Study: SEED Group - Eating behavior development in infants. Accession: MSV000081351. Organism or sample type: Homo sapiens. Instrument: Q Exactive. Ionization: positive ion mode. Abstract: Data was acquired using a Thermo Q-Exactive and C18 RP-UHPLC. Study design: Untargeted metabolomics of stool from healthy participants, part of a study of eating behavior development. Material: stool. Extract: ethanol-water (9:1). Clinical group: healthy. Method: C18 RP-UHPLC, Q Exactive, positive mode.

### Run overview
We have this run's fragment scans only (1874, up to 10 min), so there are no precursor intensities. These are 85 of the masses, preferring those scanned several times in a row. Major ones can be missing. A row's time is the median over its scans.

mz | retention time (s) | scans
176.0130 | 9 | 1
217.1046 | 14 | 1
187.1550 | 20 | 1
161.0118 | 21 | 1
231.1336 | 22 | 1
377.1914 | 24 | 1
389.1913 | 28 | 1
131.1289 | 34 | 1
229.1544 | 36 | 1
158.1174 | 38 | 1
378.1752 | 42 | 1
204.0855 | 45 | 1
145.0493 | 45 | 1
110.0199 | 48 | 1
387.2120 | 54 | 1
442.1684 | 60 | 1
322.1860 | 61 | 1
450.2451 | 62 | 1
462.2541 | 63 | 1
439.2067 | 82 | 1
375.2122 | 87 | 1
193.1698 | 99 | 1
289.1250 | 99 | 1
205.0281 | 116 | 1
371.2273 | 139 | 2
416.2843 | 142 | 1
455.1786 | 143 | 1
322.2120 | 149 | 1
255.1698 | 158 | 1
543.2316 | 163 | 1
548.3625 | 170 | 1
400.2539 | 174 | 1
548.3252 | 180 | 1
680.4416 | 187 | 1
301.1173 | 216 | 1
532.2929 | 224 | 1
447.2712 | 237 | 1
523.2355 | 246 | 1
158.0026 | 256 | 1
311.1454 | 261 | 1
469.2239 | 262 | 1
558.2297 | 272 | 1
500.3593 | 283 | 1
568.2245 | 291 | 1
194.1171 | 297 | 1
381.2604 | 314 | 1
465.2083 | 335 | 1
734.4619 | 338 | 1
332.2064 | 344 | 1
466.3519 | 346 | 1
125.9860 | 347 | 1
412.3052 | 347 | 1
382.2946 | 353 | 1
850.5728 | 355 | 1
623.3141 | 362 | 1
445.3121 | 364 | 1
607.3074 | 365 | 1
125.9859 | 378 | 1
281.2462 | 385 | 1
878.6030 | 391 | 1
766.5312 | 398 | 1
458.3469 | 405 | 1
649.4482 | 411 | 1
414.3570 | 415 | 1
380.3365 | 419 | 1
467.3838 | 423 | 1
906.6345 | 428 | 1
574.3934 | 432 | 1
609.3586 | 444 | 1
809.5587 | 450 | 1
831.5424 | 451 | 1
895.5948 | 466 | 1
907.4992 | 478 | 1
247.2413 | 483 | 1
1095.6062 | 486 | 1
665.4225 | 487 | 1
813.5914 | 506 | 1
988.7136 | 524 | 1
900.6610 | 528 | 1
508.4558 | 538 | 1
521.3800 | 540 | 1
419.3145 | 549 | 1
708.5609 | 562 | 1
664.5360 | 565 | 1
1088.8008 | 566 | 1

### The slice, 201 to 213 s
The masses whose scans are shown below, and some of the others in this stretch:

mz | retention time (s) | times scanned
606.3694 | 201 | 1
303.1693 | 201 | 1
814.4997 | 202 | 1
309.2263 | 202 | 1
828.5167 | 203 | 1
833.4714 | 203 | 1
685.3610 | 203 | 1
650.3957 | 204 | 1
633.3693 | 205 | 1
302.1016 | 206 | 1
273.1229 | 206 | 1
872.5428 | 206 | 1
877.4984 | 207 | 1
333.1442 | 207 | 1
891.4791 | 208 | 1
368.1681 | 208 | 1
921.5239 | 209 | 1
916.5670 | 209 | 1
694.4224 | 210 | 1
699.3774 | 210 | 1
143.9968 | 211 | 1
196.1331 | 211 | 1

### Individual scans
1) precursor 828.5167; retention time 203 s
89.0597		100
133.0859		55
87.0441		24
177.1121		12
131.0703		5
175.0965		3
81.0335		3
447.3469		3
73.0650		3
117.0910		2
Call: Likely OCCOCCOCCOCCOCCOCCOCCOCCOCCOCCOCCOCCOCCOCCOCCOCCOCCOCCO (C36H74O19, [M+NH4]+). Estimated probability 0.70.
Possible structures for C36H74O19 [M+NH4]+ (probability):
  OCCOCCOCCOCCOCCOCCOCCOCCOCCOCCOCCOCCOCCOCCOCCOCCOCCOCCO (0.70)
  other (0.30)
Peak assignments:
  177.1121 = C8H17O4+
  131.0703 = C6H11O3+
  89.0597 = C4H9O2+
  87.0441 = C4H7O2+

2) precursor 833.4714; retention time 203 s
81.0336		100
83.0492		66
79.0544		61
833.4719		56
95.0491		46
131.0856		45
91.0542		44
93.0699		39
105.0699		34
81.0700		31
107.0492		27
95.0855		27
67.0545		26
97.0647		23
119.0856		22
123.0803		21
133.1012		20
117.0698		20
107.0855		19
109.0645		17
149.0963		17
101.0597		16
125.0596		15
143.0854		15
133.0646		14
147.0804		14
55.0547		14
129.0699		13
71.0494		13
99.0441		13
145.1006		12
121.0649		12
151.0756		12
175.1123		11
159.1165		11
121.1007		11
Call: Comes out with scan 1, and the two masses fit one molecule, C36H74O19, as [M+NH4]+ there and [M+Na]+ here. Tentatively OCCOCCOCCOCCOCCOCCOCCOCCOCCOCCOCCOCCOCCOCCOCCOCCOCCOCCO (C36H74O19, [M+Na]+). This ion alone may not settle the call. Estimated probability 0.64.
Peak assignments:
  833.4719 = C36H74NaO19+ (precursor)
  175.1123 = C12H15O+
  159.1165 = C12H15+
  151.0756 = C9H11O2+
  149.0963 = C10H13O+
  147.0804 = C10H11O+
  145.1006 = C11H13+
  143.0854 = C11H11+
  133.0646 = C9H9O+
  131.0856 = C10H11+
  129.0699 = C10H9+
  125.0596 = C7H9O2+
  123.0803 = C8H11O+
  121.1007 = C9H13+
  121.0649 = C8H9O+
  119.0856 = C9H11+
  117.0698 = C9H9+
  109.0645 = C7H9O+
  107.0855 = C8H11+
  107.0492 = C7H7O+
  105.0699 = C8H9+
  101.0597 = C5H9O2+
  99.0441 = C5H7O2+
  97.0647 = C6H9O+
  95.0855 = C7H11+
  95.0491 = C6H7O+
  93.0699 = C7H9+
  91.0542 = C7H7+
  83.0492 = C5H7O+
  81.0700 = C6H9+
  81.0336 = C5H5O+
  79.0544 = C6H7+
  71.0494 = C4H7O+
  67.0545 = C5H7+
  55.0547 = C4H7+

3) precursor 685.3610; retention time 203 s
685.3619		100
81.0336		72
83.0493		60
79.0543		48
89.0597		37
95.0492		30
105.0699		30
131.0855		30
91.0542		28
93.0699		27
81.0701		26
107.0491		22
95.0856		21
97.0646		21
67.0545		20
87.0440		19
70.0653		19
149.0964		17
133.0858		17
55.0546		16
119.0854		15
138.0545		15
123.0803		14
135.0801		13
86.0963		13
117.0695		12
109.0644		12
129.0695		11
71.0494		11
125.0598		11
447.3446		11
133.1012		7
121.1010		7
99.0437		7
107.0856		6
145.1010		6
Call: Fragments with one fitting formula: 149.0964 C10H13O+, 145.1010 C11H13+, 131.0855 C10H11+, 129.0695 C10H9+, 125.0598 C7H9O2+, 121.1010 C9H13+, 119.0854 C9H11+, 117.0695 C9H9+, 107.0856 C8H11+, 105.0699 C8H9+, 95.0856 C7H11+, 93.0699 C7H9+, 91.0542 C7H7+, 89.0597 C4H9O2+, 87.0440 C4H7O2+, 86.0963 C5H12N+, 83.0493 C5H7O+, 81.0701 C6H9+, 81.0336 C5H5O+, 79.0543 C6H7+, 71.0494 C4H7O+, 70.0653 C4H8N+, 67.0545 C5H7+, 55.0546 C4H7+.

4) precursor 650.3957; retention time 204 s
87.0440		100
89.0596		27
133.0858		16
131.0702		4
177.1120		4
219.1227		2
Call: Likely CC(=O)OCCOCCOCCOCCOCCOCCOCCOCCOCCOCCOCCOCCOCCO (C28H56O15, [M+NH4]+). Estimated probability 0.75.
Possible structures for C28H56O15 [M+NH4]+ (probability):
  CC(=O)OCCOCCOCCOCCOCCOCCOCCOCCOCCOCCOCCOCCOCCO (0.75)
  other (0.25)
Peak assignments:
  131.0702 = C6H11O3+
  89.0596 = C4H9O2+
  87.0440 = C4H7O2+

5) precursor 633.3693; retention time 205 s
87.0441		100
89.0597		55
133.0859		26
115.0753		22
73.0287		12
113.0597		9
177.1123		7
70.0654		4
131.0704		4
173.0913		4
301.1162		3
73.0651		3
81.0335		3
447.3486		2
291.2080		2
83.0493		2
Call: Appears at about the same time as scan 4, and together they fit one molecule, C28H56O15, as [M+NH4]+ there and [M+H]+ here. The ion is then C28H57O15+.
Possible structures for C28H56O15 [M+H]+ (probability):
  CC(=O)OCCOCCOCCOCCOCCOCCOCCOCCOCCOCCOCCOCCOCCO (0.35)
  COC(=O)CCOCCOCCOCCOCCOCCOCCOCCOCCOCCOCCOCCOCCO (0.19)
  other (0.46)
Peak assignments:
  177.1123 = C8H17O4+
  131.0704 = C6H11O3+
  115.0753 = C6H11O2+
  113.0597 = C6H9O2+
  89.0597 = C4H9O2+
  87.0441 = C4H7O2+
  73.0287 = C3H5O2+

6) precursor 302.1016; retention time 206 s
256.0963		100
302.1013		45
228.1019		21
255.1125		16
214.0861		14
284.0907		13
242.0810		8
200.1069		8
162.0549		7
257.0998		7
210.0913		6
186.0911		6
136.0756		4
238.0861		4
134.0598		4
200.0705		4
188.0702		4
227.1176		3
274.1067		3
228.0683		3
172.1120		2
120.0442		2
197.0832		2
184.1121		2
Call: Ion formula probably C16H16NO5+. Estimated probability 0.56.
Peak assignments:
  302.1013 = C16H16NO5+ (precursor)
  284.0907 = C16H14NO4+ (H2O lost)
  256.0963 = C15H14NO3+ (CH2O2 lost)
  242.0810 = C14H12NO3+ (C2H4O2 lost)
  228.1019 = C14H14NO2+ (C2H2O3 lost)
  214.0861 = C13H12NO2+ (C3H4O3 lost)
  210.0913 = C14H12NO+ (C2H4O4 lost)
  200.1069 = C13H14NO+
  186.0911 = C12H12NO+
  162.0549 = C9H8NO2+
  136.0756 = C8H10NO+

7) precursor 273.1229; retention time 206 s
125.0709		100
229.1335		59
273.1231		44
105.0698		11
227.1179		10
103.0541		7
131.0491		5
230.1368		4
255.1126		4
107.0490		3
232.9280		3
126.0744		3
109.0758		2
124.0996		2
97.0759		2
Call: Likely formula C15H16N2O3 ([M+H]+, ion C15H17N2O3+). Estimated probability 0.87.
Peak assignments:
  273.1231 = C15H17N2O3+ (precursor)
  229.1335 = C14H17N2O+ (CO2 lost)
  227.1179 = C14H15N2O+ (CH2O2 lost)
  131.0491 = C9H7O+
  125.0709 = C6H9N2O+
  105.0698 = C8H9+
  103.0541 = C8H7+

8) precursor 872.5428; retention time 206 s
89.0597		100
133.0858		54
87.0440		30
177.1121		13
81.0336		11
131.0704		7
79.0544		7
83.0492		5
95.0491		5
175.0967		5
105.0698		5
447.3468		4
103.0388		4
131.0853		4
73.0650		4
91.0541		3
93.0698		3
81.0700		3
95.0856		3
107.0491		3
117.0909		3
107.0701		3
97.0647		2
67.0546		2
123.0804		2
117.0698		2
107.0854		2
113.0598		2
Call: Likely OCCOCCOCCOCCOCCOCCOCCOCCOCCOCCOCCOCCOCCOCCOCCOCCOCCOCCOCCO (C38H78O20, [M+NH4]+). Estimated probability 0.70.
Possible structures for C38H78O20 [M+NH4]+ (probability):
  OCCOCCOCCOCCOCCOCCOCCOCCOCCOCCOCCOCCOCCOCCOCCOCCOCCOCCOCCO (0.70)
  other (0.30)
Peak assignments:
  447.3468 = C28H47O4+
  177.1121 = C8H17O4+
  175.0967 = C8H15O4+
  131.0853 = C10H11+
  131.0704 = C6H11O3+
  105.0698 = C8H9+
  103.0388 = C4H7O3+
  95.0491 = C6H7O+
  89.0597 = C4H9O2+
  87.0440 = C4H7O2+
  83.0492 = C5H7O+
  81.0336 = C5H5O+
  79.0544 = C6H7+

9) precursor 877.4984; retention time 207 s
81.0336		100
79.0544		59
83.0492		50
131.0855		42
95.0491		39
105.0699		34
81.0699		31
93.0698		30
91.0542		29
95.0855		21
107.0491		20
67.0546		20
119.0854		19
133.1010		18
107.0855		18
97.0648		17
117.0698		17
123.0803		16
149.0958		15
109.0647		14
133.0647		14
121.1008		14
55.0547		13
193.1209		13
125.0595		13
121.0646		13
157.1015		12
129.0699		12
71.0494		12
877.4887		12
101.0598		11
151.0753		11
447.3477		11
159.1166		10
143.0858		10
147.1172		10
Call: Elutes with scan 8, and together they fit one molecule, C38H78O20, as [M+NH4]+ there and [M+Na]+ here. Without that clue: Ion formula probably C40H77O20+. This ion alone may not settle the call. Estimated probability 0.63.
Peak assignments:
  447.3477 = C28H47O4+
  159.1166 = C12H15+
  157.1015 = C12H13+
  151.0753 = C9H11O2+
  149.0958 = C10H13O+
  147.1172 = C11H15+
  143.0858 = C11H11+
  133.0647 = C9H9O+
  131.0855 = C10H11+
  129.0699 = C10H9+
  125.0595 = C7H9O2+
  123.0803 = C8H11O+
  121.1008 = C9H13+
  121.0646 = C8H9O+
  119.0854 = C9H11+
  117.0698 = C9H9+
  109.0647 = C7H9O+
  107.0855 = C8H11+
  107.0491 = C7H7O+
  105.0699 = C8H9+
  101.0598 = C5H9O2+
  97.0648 = C6H9O+
  95.0855 = C7H11+
  95.0491 = C6H7O+
  93.0698 = C7H9+
  91.0542 = C7H7+
  83.0492 = C5H7O+
  81.0699 = C6H9+
  81.0336 = C5H5O+
  79.0544 = C6H7+
  71.0494 = C4H7O+
  67.0546 = C5H7+
  55.0547 = C4H7+

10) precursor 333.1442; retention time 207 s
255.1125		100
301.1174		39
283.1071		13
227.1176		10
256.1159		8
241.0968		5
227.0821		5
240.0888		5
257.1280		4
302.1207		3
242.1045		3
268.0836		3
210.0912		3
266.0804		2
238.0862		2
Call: Likely formula C17H20N2O5 ([M+H]+, ion C17H21N2O5+). Estimated probability 0.99.
Peak assignments:
  301.1174 = C16H17N2O4+ (CH4O lost)
  283.1071 = C16H15N2O3+
  257.1280 = C15H17N2O2+ (C2H4O3 lost)
  255.1125 = C15H15N2O2+ (C2H6O3 lost)
  241.0968 = C14H13N2O2+ (C3H8O3 lost)
  227.1176 = C14H15N2O+
  227.0821 = C13H11N2O2+

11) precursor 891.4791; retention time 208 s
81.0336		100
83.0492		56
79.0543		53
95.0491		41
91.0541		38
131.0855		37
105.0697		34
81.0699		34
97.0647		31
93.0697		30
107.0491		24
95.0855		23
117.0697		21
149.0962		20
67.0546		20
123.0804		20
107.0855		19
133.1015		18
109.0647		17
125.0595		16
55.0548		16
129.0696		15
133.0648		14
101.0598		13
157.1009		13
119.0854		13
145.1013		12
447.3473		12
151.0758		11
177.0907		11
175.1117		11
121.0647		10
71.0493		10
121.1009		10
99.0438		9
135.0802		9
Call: Fragments with one fitting formula: 157.1009 C12H13+, 149.0962 C10H13O+, 145.1013 C11H13+, 131.0855 C10H11+, 129.0696 C10H9+, 121.1009 C9H13+, 119.0854 C9H11+, 117.0697 C9H9+, 107.0855 C8H11+, 105.0697 C8H9+, 101.0598 C5H9O2+, 95.0855 C7H11+, 93.0697 C7H9+, 91.0541 C7H7+, 81.0699 C6H9+, 81.0336 C5H5O+, 79.0543 C6H7+, 71.0493 C4H7O+, 67.0546 C5H7+, 55.0548 C4H7+.

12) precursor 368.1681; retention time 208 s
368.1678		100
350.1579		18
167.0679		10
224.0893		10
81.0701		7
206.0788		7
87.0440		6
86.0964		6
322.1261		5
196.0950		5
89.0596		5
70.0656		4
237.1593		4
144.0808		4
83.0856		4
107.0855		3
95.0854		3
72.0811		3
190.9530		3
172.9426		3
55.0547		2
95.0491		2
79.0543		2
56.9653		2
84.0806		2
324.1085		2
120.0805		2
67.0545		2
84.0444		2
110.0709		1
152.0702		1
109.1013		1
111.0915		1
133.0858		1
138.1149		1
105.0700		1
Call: Likely formula C16H27NO7 ([M+Na]+, ion C16H27NNaO7+). This scan alone may not settle the call. Estimated probability 0.85.
Peak assignments:
  368.1678 = C16H27NNaO7+ (precursor)
  350.1579 = C16H25NNaO6+ (H2O lost)
  322.1261 = C14H21NNaO6+ (C2H6O lost)
  224.0893 = C9H15NNaO4+
  206.0788 = C9H13NNaO3+
  196.0950 = C8H15NNaO3+
  167.0679 = C7H12NaO3+
  152.0702 = C8H10NO2+
  144.0808 = C10H10N+
  120.0805 = C8H10N+
  109.1013 = C8H13+
  107.0855 = C8H11+
  105.0700 = C8H9+
  95.0854 = C7H11+
  95.0491 = C6H7O+
  89.0596 = C4H9O2+
  87.0440 = C4H7O2+
  86.0964 = C5H12N+
  84.0806 = C5H10N+
  84.0444 = C4H6NO+
  83.0856 = C6H11+
  81.0701 = C6H9+
  79.0543 = C6H7+
  72.0811 = C4H10N+
  70.0656 = C4H8N+
  67.0545 = C5H7+
  55.0547 = C4H7+

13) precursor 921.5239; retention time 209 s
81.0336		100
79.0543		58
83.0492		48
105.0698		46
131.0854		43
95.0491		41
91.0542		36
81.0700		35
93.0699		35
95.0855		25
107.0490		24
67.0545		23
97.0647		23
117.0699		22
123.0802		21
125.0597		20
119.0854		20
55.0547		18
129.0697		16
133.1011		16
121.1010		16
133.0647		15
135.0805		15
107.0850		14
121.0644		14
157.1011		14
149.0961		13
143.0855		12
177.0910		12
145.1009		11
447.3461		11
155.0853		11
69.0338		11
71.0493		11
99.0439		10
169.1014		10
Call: Tentatively OCCOCCOCCOCCOCCOCCOCCOCCOCCOCCOCCOCCOCCOCCOCCOCCOCCOCCOCCOCCO (C40H82O21, [M+Na]+). This scan alone may not settle the call. Estimated probability 0.60.
Possible structures for C40H82O21 [M+Na]+ (probability):
  OCCOCCOCCOCCOCCOCCOCCOCCOCCOCCOCCOCCOCCOCCOCCOCCOCCOCCOCCOCCO (0.60)
  other (0.40)
Peak assignments:
  177.0910 = C11H13O2+
  169.1014 = C13H13+
  157.1011 = C12H13+
  155.0853 = C12H11+
  149.0961 = C10H13O+
  145.1009 = C11H13+
  143.0855 = C11H11+
  135.0805 = C9H11O+
  133.0647 = C9H9O+
  131.0854 = C10H11+
  129.0697 = C10H9+
  125.0597 = C7H9O2+
  123.0802 = C8H11O+
  121.1010 = C9H13+
  121.0644 = C8H9O+
  119.0854 = C9H11+
  117.0699 = C9H9+
  107.0850 = C8H11+
  107.0490 = C7H7O+
  105.0698 = C8H9+
  99.0439 = C5H7O2+
  97.0647 = C6H9O+
  95.0855 = C7H11+
  95.0491 = C6H7O+
  93.0699 = C7H9+
  91.0542 = C7H7+
  83.0492 = C5H7O+
  81.0700 = C6H9+
  81.0336 = C5H5O+
  79.0543 = C6H7+
  71.0493 = C4H7O+
  69.0338 = C4H5O+
  67.0545 = C5H7+
  55.0547 = C4H7+

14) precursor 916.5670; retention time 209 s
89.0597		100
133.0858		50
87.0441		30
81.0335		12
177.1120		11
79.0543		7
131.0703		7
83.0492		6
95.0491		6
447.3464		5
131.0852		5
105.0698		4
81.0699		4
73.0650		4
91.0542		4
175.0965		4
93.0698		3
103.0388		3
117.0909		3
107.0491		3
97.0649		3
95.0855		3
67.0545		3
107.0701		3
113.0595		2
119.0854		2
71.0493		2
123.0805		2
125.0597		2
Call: Appears at about the same time as scan 13, and the two masses fit one molecule, C40H82O21, as [M+Na]+ there and [M+NH4]+ here. Likely OCCOCCOCCOCCOCCOCCOCCOCCOCCOCCOCCOCCOCCOCCOCCOCCOCCOCCOCCOCCO (C40H82O21, [M+NH4]+). Estimated probability 0.72. Class: Organooxygen compounds. This scan alone may not settle the call.
Possible structures for C40H82O21 [M+NH4]+ (probability):
  OCCOCCOCCOCCOCCOCCOCCOCCOCCOCCOCCOCCOCCOCCOCCOCCOCCOCCOCCOCCO (0.72)
  other (0.28)
Peak assignments:
  447.3464 = C28H47O4+
  177.1120 = C8H17O4+
  131.0852 = C10H11+
  131.0703 = C6H11O3+
  105.0698 = C8H9+
  95.0491 = C6H7O+
  89.0597 = C4H9O2+
  87.0441 = C4H7O2+
  83.0492 = C5H7O+
  81.0699 = C6H9+
  81.0335 = C5H5O+
  79.0543 = C6H7+

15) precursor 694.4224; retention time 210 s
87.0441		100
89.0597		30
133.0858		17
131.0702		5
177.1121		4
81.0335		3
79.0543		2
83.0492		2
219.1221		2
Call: Likely formula C30H60O16 ([M+NH4]+, ion C30H64NO16+). Estimated probability 0.78.
Possible structures for C30H60O16 [M+NH4]+ (probability):
  CC(=O)OCCOCCOCCOCCOCCOCCOCCOCCOCCOCCOCCOCCOCCOCCO (in silico) (0.18)
  other (0.82)
Peak assignments:
  131.0702 = C6H11O3+
  89.0597 = C4H9O2+
  87.0441 = C4H7O2+

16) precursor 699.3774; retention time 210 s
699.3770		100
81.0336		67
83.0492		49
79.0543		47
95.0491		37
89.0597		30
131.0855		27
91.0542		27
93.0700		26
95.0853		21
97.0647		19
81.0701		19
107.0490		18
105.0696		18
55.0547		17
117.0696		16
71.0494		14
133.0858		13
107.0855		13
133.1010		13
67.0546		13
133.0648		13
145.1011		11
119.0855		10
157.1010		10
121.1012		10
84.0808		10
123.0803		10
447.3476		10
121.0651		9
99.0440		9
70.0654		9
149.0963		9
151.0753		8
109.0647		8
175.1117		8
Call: Elutes with scan 15, and together they fit one molecule, C30H60O16, as [M+NH4]+ there and [M+Na]+ here. Without that clue: Fragments with one fitting formula: 157.1010 C12H13+, 149.0963 C10H13O+, 145.1011 C11H13+, 131.0855 C10H11+, 121.1012 C9H13+, 121.0651 C8H9O+, 119.0855 C9H11+, 117.0696 C9H9+, 107.0855 C8H11+, 105.0696 C8H9+, 95.0853 C7H11+, 93.0700 C7H9+, 91.0542 C7H7+, 89.0597 C4H9O2+, 84.0808 C5H10N+, 81.0701 C6H9+, 81.0336 C5H5O+, 79.0543 C6H7+, 71.0494 C4H7O+, 70.0654 C4H8N+, 67.0546 C5H7+, 55.0547 C4H7+.

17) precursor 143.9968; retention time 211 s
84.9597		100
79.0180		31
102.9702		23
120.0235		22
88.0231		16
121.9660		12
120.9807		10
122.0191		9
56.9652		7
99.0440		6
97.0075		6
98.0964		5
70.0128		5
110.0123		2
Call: Reads as inorganic or metal-containing ion. This scan alone may not settle the call. Estimated probability 0.78.

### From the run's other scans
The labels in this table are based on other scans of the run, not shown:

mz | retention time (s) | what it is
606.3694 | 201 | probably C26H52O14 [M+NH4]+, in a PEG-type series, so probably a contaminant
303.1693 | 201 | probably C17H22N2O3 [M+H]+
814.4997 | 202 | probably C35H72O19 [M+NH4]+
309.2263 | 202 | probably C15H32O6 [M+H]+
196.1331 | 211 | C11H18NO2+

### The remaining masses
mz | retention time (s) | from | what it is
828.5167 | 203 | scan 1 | likely OCCOCCOCCOCCOCCOCCOCCOCCOCCOCCOCCOCCOCCOCCOCCOCCOCCOCCO, C36H74O19 [M+NH4]+, usually a lab contaminant
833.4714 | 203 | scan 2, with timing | probably [M+Na]+ of the molecule that gives 828.5167 (C36H74O19), usually a lab contaminant
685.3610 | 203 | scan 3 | unassigned
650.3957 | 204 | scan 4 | likely CC(=O)OCCOCCOCCOCCOCCOCCOCCOCCOCCOCCOCCOCCOCCO, C28H56O15 [M+NH4]+, usually a lab contaminant
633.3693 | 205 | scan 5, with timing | probably [M+H]+ of the molecule that gives 650.3957 (C28H56O15), usually a lab contaminant
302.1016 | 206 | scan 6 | tentatively C16H16NO5+
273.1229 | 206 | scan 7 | probably C15H16N2O3 [M+H]+
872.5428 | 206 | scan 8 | likely OCCOCCOCCOCCOCCOCCOCCOCCOCCOCCOCCOCCOCCOCCOCCOCCOCCOCCOCCO, C38H78O20 [M+NH4]+, usually a lab contaminant
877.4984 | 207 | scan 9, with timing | tentatively C40H77O20+, though it may just be [M+Na]+ of the molecule that gives 872.5428 (C38H78O20), usually a lab contaminant
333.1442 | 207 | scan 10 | probably C17H20N2O5 [M+H]+
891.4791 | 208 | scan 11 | unassigned
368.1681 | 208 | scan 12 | probably C16H27NO7 [M+Na]+
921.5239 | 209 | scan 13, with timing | probably [M+Na]+ of the molecule that gives 916.5670 (C40H82O21), usually a lab contaminant
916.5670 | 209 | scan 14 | likely OCCOCCOCCOCCOCCOCCOCCOCCOCCOCCOCCOCCOCCOCCOCCOCCOCCOCCOCCOCCO, C40H82O21 [M+NH4]+, usually a lab contaminant
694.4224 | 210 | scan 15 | probably C30H60O16 [M+NH4]+, in a PEG-type series, so probably a contaminant
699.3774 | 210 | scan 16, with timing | probably [M+Na]+ of the molecule that gives 694.4224 (C30H60O16), in a PEG-type series, so probably a contaminant
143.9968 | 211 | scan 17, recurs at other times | probably an inorganic or metal-containing ion (perhaps background, or a peak's tail)

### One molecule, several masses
- At 203 s, 2 masses probably come from one molecule, likely OCCOCCOCCOCCOCCOCCOCCOCCOCCOCCOCCOCCOCCOCCOCCOCCOCCOCCO (C36H74O19), usually a lab contaminant: 828.5167 [M+NH4]+ and 833.4714 [M+Na]+.
- At 204 s, 2 masses probably come from one molecule, likely CC(=O)OCCOCCOCCOCCOCCOCCOCCOCCOCCOCCOCCOCCOCCO (C28H56O15), usually a lab contaminant: 650.3957 [M+NH4]+ and 633.3693 [M+H]+.
- At 209 s, 2 masses probably come from one molecule, likely OCCOCCOCCOCCOCCOCCOCCOCCOCCOCCOCCOCCOCCOCCOCCOCCOCCOCCOCCOCCO (C40H82O21), usually a lab contaminant: 916.5670 [M+NH4]+ and 921.5239 [M+Na]+.
- At 210 s, 2 masses probably come from one molecule, C30H60O16, in a PEG-type series, so probably a contaminant: 694.4224 [M+NH4]+ and 699.3774 [M+Na]+.